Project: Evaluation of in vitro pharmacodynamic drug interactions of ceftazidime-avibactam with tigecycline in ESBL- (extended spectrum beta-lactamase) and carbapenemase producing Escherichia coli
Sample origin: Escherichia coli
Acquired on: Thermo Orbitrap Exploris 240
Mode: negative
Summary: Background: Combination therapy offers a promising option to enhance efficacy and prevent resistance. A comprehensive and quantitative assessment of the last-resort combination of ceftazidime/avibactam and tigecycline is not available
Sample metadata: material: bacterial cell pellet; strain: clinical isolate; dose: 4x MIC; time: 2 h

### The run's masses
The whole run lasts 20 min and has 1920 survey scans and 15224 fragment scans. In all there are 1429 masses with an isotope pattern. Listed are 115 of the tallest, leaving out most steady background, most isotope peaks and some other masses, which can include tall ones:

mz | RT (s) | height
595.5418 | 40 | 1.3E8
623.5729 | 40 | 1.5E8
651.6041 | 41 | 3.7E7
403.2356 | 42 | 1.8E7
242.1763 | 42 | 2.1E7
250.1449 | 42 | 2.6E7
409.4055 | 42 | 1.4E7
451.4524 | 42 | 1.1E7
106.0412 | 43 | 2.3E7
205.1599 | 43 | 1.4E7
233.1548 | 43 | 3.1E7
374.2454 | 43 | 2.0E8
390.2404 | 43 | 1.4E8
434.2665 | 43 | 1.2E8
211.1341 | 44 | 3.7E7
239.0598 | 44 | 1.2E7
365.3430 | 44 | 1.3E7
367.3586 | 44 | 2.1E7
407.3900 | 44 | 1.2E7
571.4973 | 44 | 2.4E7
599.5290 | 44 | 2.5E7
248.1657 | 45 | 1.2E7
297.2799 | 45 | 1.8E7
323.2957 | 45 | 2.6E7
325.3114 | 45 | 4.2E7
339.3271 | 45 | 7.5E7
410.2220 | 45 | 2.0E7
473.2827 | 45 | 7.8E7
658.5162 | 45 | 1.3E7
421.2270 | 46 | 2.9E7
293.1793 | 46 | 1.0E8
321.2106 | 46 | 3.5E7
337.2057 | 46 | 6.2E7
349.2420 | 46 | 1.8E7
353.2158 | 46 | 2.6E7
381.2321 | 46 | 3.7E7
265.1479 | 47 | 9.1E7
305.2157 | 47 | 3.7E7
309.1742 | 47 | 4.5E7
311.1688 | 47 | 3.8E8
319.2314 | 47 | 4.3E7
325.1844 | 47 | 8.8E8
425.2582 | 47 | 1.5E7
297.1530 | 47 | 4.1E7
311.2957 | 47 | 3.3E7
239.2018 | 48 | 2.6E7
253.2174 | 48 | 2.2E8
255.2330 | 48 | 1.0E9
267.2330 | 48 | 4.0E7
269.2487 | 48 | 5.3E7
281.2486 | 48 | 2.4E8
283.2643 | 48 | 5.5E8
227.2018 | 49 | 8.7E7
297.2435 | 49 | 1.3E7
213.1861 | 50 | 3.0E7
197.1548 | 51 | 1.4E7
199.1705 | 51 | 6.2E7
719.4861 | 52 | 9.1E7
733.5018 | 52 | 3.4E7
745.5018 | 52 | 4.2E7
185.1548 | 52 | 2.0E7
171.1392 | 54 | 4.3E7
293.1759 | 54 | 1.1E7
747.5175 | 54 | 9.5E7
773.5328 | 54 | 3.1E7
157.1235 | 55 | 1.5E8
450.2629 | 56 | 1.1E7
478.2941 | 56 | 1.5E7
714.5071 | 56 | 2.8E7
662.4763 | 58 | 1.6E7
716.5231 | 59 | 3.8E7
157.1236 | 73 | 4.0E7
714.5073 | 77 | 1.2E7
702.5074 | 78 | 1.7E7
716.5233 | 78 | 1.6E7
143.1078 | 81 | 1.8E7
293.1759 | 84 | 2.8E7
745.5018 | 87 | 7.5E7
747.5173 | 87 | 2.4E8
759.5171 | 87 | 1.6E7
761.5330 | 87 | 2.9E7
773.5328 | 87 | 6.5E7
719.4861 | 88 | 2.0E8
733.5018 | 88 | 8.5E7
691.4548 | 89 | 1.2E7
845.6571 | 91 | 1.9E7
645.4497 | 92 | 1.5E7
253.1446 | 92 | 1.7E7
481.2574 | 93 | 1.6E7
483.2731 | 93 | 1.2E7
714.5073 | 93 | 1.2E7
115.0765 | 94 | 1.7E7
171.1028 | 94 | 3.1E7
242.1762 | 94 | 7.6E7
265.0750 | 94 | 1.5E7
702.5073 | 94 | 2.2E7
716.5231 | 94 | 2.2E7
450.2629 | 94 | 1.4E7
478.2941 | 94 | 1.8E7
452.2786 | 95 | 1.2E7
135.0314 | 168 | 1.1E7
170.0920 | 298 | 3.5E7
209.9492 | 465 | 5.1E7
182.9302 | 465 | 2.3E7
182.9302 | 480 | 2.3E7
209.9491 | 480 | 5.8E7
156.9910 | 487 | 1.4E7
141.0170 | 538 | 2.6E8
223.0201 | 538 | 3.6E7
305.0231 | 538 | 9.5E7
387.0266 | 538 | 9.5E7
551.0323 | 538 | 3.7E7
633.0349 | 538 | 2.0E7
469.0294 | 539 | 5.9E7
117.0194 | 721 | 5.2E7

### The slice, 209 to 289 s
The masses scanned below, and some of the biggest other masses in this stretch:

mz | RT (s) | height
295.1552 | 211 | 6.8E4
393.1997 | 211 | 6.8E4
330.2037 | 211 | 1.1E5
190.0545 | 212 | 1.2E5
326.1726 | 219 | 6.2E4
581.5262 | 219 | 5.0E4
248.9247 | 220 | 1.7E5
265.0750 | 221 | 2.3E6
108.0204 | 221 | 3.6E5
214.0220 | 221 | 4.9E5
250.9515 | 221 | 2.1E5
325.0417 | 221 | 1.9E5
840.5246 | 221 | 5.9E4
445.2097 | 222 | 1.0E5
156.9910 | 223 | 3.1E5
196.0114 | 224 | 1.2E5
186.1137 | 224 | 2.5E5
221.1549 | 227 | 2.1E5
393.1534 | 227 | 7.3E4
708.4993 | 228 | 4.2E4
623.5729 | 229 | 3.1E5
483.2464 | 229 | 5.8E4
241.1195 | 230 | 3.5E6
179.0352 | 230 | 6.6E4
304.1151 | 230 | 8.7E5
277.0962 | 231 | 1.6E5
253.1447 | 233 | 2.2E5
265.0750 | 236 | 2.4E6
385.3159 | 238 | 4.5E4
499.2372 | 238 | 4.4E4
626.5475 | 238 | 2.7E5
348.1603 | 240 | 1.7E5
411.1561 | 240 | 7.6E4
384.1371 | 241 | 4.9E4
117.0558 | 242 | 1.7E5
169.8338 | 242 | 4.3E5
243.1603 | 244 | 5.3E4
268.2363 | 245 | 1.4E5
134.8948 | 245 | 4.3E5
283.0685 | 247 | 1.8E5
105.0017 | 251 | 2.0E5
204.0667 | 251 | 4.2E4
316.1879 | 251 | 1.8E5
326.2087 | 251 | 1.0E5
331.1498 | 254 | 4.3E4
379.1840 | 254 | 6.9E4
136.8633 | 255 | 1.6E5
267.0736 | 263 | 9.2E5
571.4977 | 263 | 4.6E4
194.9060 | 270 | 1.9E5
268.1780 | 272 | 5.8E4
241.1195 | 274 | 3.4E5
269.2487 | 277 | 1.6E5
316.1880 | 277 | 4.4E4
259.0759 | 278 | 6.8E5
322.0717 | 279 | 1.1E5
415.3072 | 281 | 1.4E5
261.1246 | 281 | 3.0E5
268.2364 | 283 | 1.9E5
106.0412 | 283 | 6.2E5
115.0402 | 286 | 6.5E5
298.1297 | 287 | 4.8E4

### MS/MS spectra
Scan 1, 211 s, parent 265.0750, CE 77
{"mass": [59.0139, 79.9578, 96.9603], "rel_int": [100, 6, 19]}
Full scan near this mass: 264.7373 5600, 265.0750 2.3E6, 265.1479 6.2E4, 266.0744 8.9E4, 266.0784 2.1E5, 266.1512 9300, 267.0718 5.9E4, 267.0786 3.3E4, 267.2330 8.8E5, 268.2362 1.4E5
Likely formula C10H18O6S ([M-H]-, ion C10H17O6S-). This scan alone may not settle the call. Estimated probability 0.78.

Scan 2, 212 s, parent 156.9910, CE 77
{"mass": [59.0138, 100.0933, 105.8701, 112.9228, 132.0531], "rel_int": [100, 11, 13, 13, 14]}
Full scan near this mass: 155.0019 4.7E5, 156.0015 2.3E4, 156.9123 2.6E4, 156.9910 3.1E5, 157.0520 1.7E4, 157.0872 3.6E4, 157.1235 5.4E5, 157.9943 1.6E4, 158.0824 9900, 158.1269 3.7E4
Neutral losses: H3PO4 to 59.0138. No formula scored well. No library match. The spectrum may be mixed.

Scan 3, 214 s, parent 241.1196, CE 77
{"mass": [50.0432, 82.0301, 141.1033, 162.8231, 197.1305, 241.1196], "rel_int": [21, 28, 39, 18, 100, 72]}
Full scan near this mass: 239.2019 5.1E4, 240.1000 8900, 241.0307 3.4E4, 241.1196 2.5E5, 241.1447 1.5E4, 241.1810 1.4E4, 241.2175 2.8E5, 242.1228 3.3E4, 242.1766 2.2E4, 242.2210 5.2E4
Neutral losses: CO2 to 197.1305. [M-H]- of C11H18N2O4; probably PyroglutamylIsoleucine, CCC(C)C(NC(=O)C1CCC(=O)N1)C(=O)O or a near isomer. Estimated probability 0.70. The spectrum may be mixed.
Structure candidates for C11H18N2O4 [M-H]-, most likely first: PyroglutamylIsoleucine, CCC(C)C(NC(=O)C1CCC(=O)N1)C(=O)O: 42%; Pyroglutamylleucine, CC(C)CC(NC(=O)C1CCC(=O)N1)C(=O)O: 16%; CC=C(NC(=O)C(NC=O)C(C)CC)C(=O)O (in silico): 3%; other: 39%

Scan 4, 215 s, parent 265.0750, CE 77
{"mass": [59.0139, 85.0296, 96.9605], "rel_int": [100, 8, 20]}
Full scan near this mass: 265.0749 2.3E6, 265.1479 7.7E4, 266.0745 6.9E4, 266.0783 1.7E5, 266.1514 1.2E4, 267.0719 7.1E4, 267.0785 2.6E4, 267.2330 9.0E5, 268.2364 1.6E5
Likely formula C10H18O6S ([M-H]-, ion C10H17O6S-). This scan alone may not settle the call. Estimated probability 0.78.

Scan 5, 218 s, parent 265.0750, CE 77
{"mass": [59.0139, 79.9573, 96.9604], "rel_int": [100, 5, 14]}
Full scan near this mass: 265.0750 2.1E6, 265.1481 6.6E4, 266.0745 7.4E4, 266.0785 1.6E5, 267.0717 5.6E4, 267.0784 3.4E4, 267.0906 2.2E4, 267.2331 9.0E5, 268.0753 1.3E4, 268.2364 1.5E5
Ion formula C10H17O6S-; adduct and structure open. This scan alone may not settle the call. Estimated probability 0.93.

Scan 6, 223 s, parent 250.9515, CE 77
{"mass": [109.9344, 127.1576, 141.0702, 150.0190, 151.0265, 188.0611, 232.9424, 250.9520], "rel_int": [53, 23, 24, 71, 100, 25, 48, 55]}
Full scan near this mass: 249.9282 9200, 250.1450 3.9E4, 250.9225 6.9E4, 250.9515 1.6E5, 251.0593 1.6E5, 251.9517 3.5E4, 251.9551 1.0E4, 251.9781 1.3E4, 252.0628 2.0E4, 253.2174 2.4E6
Likely inorganic or metal-containing ion. This scan alone may not settle the call. Estimated probability 0.78. The spectrum may be mixed.

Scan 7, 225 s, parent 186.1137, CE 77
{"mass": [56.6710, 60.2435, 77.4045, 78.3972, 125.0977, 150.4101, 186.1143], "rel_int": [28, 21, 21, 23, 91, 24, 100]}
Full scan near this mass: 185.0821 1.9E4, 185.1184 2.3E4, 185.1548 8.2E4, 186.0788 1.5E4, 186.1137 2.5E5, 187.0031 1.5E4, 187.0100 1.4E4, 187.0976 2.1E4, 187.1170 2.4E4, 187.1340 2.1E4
Ion formula C9H16NO3-; adduct and structure open. This scan alone may not settle the call.

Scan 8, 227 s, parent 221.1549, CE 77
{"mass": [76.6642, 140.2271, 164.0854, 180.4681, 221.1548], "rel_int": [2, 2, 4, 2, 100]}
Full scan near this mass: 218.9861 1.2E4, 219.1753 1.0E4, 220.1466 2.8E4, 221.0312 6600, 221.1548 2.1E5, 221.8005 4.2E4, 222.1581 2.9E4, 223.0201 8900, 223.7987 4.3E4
Ion formula C14H21O2-; adduct and structure open. This scan alone may not settle the call.

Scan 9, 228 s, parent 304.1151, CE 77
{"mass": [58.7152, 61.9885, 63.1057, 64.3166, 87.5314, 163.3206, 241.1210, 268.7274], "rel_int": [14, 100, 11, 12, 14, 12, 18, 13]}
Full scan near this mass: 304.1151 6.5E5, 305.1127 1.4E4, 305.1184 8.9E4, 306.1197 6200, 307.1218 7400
This mass peaks at the same time as that of scan 3, and the two masses fit one molecule, C11H18N2O4, as [M-H]- there and [M+NO3]- here. That would make the ion C11H18N3O7-.

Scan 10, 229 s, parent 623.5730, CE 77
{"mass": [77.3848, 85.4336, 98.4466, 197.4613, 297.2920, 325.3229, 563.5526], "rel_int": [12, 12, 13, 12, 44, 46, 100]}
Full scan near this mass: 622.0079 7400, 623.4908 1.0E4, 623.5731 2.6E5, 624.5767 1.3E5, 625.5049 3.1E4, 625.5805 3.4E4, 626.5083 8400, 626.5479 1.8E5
Neutral losses: C2H4O2 to 563.5526. Tentatively N-[2-(hexadecanoylamino)ethyl]octadecanamide, CCCCCCCCCCCCCCCCCC(=O)NCCNC(=O)CCCCCCCCCCCCCCC or a related isomer (C36H72N2O2, [M+CH3COO]-). Estimated probability 0.52.
Structure candidates for C36H72N2O2 [M+CH3COO]-, most likely first: N-[2-(hexadecanoylamino)ethyl]octadecanamide, CCCCCCCCCCCCCCCCCC(=O)NCCNC(=O)CCCCCCCCCCCCCCC: 35%; other: 65%

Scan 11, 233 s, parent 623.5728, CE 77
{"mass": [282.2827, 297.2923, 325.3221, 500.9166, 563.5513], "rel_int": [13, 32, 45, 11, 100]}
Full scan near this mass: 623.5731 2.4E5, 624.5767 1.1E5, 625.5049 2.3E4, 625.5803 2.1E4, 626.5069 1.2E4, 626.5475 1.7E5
Neutral losses: C2H4O2 to 563.5513. Tentatively N-[2-(hexadecanoylamino)ethyl]octadecanamide, CCCCCCCCCCCCCCCCCC(=O)NCCNC(=O)CCCCCCCCCCCCCCC or a related isomer (C36H72N2O2, [M+CH3COO]-). Estimated probability 0.52.
Structure candidates for C36H72N2O2 [M+CH3COO]-, most likely first: N-[2-(hexadecanoylamino)ethyl]octadecanamide, CCCCCCCCCCCCCCCCCC(=O)NCCNC(=O)CCCCCCCCCCCCCCC: 35%; other: 65%

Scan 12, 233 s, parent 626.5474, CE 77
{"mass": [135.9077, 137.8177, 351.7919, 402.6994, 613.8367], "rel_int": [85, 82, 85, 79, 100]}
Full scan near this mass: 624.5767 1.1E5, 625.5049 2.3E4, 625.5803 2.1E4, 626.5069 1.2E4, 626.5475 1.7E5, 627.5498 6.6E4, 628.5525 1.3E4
Likely inorganic or metal-containing ion. Estimated probability 0.65.

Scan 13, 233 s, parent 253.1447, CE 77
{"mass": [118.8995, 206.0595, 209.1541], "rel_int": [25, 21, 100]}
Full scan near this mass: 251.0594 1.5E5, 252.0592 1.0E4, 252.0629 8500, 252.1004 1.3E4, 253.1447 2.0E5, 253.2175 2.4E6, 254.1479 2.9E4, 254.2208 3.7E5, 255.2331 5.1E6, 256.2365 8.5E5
Neutral losses: CO2 to 209.1541. Likely formula C14H22O4 ([M-H]-, ion C14H21O4-). Estimated probability 0.83. The spectrum may be mixed.
Structure candidates for C14H22O4 [M-H]-, most likely first: C=C1C(=O)OC(CCCCCCCC)C1C(=O)O: 37%; 4-methyl-2-octyl-5-oxo-2H-furan-3-carboxylic acid, CCCCCCCCC1OC(=O)C(C)=C1C(=O)O: 3%; other: 60%

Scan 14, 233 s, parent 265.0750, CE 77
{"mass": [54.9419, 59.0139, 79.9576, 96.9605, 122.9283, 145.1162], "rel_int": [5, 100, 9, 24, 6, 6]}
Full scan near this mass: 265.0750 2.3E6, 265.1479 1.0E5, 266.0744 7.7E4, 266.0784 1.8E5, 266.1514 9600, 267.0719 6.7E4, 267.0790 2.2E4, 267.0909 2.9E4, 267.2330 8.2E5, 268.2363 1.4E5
Likely formula C10H18O6S ([M-H]-, ion C10H17O6S-). This scan alone may not settle the call. Estimated probability 0.73.

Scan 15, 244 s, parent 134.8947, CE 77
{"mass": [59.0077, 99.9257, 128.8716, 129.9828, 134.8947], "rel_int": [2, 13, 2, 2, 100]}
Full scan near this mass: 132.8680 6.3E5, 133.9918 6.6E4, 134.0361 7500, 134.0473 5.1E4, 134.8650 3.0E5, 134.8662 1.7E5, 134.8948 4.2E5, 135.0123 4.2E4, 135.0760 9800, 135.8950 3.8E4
Likely inorganic or metal-containing ion. Estimated probability 0.65. The spectrum may be mixed.

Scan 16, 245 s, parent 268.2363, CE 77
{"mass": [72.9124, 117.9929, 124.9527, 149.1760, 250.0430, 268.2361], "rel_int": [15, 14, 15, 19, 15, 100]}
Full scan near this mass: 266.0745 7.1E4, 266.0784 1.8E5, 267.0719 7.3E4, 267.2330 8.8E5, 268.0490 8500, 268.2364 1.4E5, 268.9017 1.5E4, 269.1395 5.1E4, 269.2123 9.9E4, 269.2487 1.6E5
Best ion formula, uncertain: C17H31O2-. The selected precursor is its M+1 isotope peak.

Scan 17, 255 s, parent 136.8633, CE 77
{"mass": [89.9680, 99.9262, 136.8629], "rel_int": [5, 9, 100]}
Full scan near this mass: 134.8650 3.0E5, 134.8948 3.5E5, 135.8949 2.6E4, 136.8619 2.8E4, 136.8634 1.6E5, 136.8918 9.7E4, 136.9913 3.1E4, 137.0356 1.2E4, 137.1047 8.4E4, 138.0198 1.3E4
Likely inorganic or metal-containing ion. This scan alone may not settle the call. Estimated probability 0.78. The spectrum may be mixed.

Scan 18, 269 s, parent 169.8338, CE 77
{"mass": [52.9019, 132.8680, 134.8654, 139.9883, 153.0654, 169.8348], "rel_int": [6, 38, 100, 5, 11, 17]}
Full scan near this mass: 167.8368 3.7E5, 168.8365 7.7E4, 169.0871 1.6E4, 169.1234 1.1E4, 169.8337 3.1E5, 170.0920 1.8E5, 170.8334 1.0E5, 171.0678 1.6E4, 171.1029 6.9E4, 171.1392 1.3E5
Likely inorganic or metal-containing ion. Estimated probability 0.80.

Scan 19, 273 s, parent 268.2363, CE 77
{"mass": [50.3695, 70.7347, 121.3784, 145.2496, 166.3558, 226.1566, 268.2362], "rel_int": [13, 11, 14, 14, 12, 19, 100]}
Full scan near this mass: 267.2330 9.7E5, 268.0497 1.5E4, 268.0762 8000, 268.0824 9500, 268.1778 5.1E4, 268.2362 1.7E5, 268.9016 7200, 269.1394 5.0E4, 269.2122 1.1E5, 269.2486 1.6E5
Best ion formula, uncertain: C17H31O2-. The selected precursor is its M+1 isotope peak.

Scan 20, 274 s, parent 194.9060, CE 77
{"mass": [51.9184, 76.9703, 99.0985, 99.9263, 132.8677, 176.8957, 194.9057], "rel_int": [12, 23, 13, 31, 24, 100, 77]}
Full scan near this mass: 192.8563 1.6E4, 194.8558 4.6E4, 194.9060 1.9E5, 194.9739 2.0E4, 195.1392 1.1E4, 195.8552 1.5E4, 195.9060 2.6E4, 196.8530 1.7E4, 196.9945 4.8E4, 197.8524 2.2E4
Likely inorganic or metal-containing ion. Estimated probability 0.80.

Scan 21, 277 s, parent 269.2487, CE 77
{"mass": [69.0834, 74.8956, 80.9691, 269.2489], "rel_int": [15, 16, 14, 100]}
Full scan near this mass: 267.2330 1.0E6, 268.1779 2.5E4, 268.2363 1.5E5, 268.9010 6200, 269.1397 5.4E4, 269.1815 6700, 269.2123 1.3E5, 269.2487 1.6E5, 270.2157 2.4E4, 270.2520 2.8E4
Ion formula C17H33O2-; adduct and structure open. The spectrum may be mixed.

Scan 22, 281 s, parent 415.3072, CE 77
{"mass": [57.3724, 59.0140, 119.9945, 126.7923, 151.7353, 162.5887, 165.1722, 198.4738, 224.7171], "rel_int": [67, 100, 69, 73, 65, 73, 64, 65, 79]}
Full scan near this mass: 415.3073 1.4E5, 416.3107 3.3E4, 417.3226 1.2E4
Best ion formula, uncertain: C23H43O6-. Some main peaks are unassigned, so the spectrum may be mixed.

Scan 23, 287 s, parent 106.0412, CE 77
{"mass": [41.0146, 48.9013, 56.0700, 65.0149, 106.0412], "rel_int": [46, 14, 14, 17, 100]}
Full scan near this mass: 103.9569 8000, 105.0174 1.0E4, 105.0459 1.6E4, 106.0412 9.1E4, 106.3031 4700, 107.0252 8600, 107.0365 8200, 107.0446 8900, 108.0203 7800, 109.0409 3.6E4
Likely formula C5H5N3 ([M-H]-, ion C5H4N3-). Estimated probability 0.97.

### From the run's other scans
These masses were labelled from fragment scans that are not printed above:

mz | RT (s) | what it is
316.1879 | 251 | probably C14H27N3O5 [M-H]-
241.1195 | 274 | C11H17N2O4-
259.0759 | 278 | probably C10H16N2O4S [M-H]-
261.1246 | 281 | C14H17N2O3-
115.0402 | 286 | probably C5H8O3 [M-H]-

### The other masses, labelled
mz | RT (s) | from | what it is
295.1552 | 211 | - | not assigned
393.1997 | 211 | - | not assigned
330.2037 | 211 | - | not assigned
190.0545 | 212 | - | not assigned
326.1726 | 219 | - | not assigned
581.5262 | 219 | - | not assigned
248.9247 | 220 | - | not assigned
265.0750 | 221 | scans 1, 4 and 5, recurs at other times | probably C10H18O6S [M-H]- (perhaps background, or a peak's tail)
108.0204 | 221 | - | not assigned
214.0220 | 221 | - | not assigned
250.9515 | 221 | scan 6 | probably an inorganic or metal-containing ion
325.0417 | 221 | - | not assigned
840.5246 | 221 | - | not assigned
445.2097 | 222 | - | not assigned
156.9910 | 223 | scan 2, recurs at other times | not assigned (perhaps background, or a peak's tail)
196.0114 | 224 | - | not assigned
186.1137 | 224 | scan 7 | probably C9H16NO3-
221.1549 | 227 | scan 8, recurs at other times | probably C14H21O2- (perhaps background, or a peak's tail)
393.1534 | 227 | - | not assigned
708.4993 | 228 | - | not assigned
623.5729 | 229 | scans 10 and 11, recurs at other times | tentatively N-[2-(hexadecanoylamino)ethyl]octadecanamide or an isomer, C36H72N2O2 [M+CH3COO]-, usually a lab contaminant (perhaps background, or a peak's tail)
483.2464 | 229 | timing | probably [2M-H]- of the molecule that gives 241.1195 (likely PyroglutamylIsoleucine or an isomer)
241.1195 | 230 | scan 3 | likely PyroglutamylIsoleucine or an isomer, C11H18N2O4 [M-H]- (the spectrum may be mixed)
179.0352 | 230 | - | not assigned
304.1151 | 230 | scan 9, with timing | probably [M+NO3]- of the molecule that gives 241.1195 (likely PyroglutamylIsoleucine or an isomer)
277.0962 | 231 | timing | probably [M+Cl]- of the molecule that gives 241.1195 (likely PyroglutamylIsoleucine or an isomer)
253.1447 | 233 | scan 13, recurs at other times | probably C14H22O4 [M-H]- (the spectrum may be mixed) (perhaps background, or a peak's tail)
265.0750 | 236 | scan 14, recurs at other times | probably C10H18O6S [M-H]- (perhaps background, or a peak's tail)
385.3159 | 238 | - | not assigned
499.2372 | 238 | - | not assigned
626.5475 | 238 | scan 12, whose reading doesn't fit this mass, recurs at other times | not assigned (perhaps background, or a peak's tail)
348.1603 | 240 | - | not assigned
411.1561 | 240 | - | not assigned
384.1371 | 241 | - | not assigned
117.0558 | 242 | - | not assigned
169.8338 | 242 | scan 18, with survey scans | probably an isotope peak of 167.8369
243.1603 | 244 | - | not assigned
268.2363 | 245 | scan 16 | perhaps an isotope peak of C17H31O2-
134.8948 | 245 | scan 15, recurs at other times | probably an inorganic or metal-containing ion (perhaps background, or a peak's tail)
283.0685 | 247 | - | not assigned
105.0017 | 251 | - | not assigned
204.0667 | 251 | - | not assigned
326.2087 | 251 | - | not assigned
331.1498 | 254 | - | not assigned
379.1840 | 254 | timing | probably [M+NO3]- of the molecule that gives 316.1879 (C14H27N3O5)
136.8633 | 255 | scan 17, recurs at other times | probably an inorganic or metal-containing ion (perhaps background, or a peak's tail)
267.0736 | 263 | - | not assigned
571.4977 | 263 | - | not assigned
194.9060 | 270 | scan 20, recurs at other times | probably an inorganic or metal-containing ion (perhaps background, or a peak's tail)
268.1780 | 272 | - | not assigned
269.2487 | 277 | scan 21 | probably C17H33O2- (the spectrum may be mixed)
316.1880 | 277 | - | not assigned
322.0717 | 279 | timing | probably [M+NO3]- of the molecule that gives 259.0759 (C10H16N2O4S)
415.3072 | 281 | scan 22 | tentatively C23H43O6- (the spectrum may be mixed)
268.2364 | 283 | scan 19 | perhaps an isotope peak of C17H31O2-
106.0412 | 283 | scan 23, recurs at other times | probably C5H5N3 [M-H]- (perhaps background, or a peak's tail)
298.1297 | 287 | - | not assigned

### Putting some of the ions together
- At 230 s, 4 masses probably come from one molecule, likely PyroglutamylIsoleucine or an isomer (C11H18N2O4): 241.1195 [M-H]-, 277.0962 [M+Cl]-, 304.1151 [M+NO3]- and 483.2464 [2M-H]-.
- At 251 s, 2 masses probably come from one molecule, C14H27N3O5: 316.1879 [M-H]- and 379.1840 [M+NO3]-.
- At 278 s, 2 masses probably come from one molecule, C10H16N2O4S: 259.0759 [M-H]- and 322.0717 [M+NO3]-.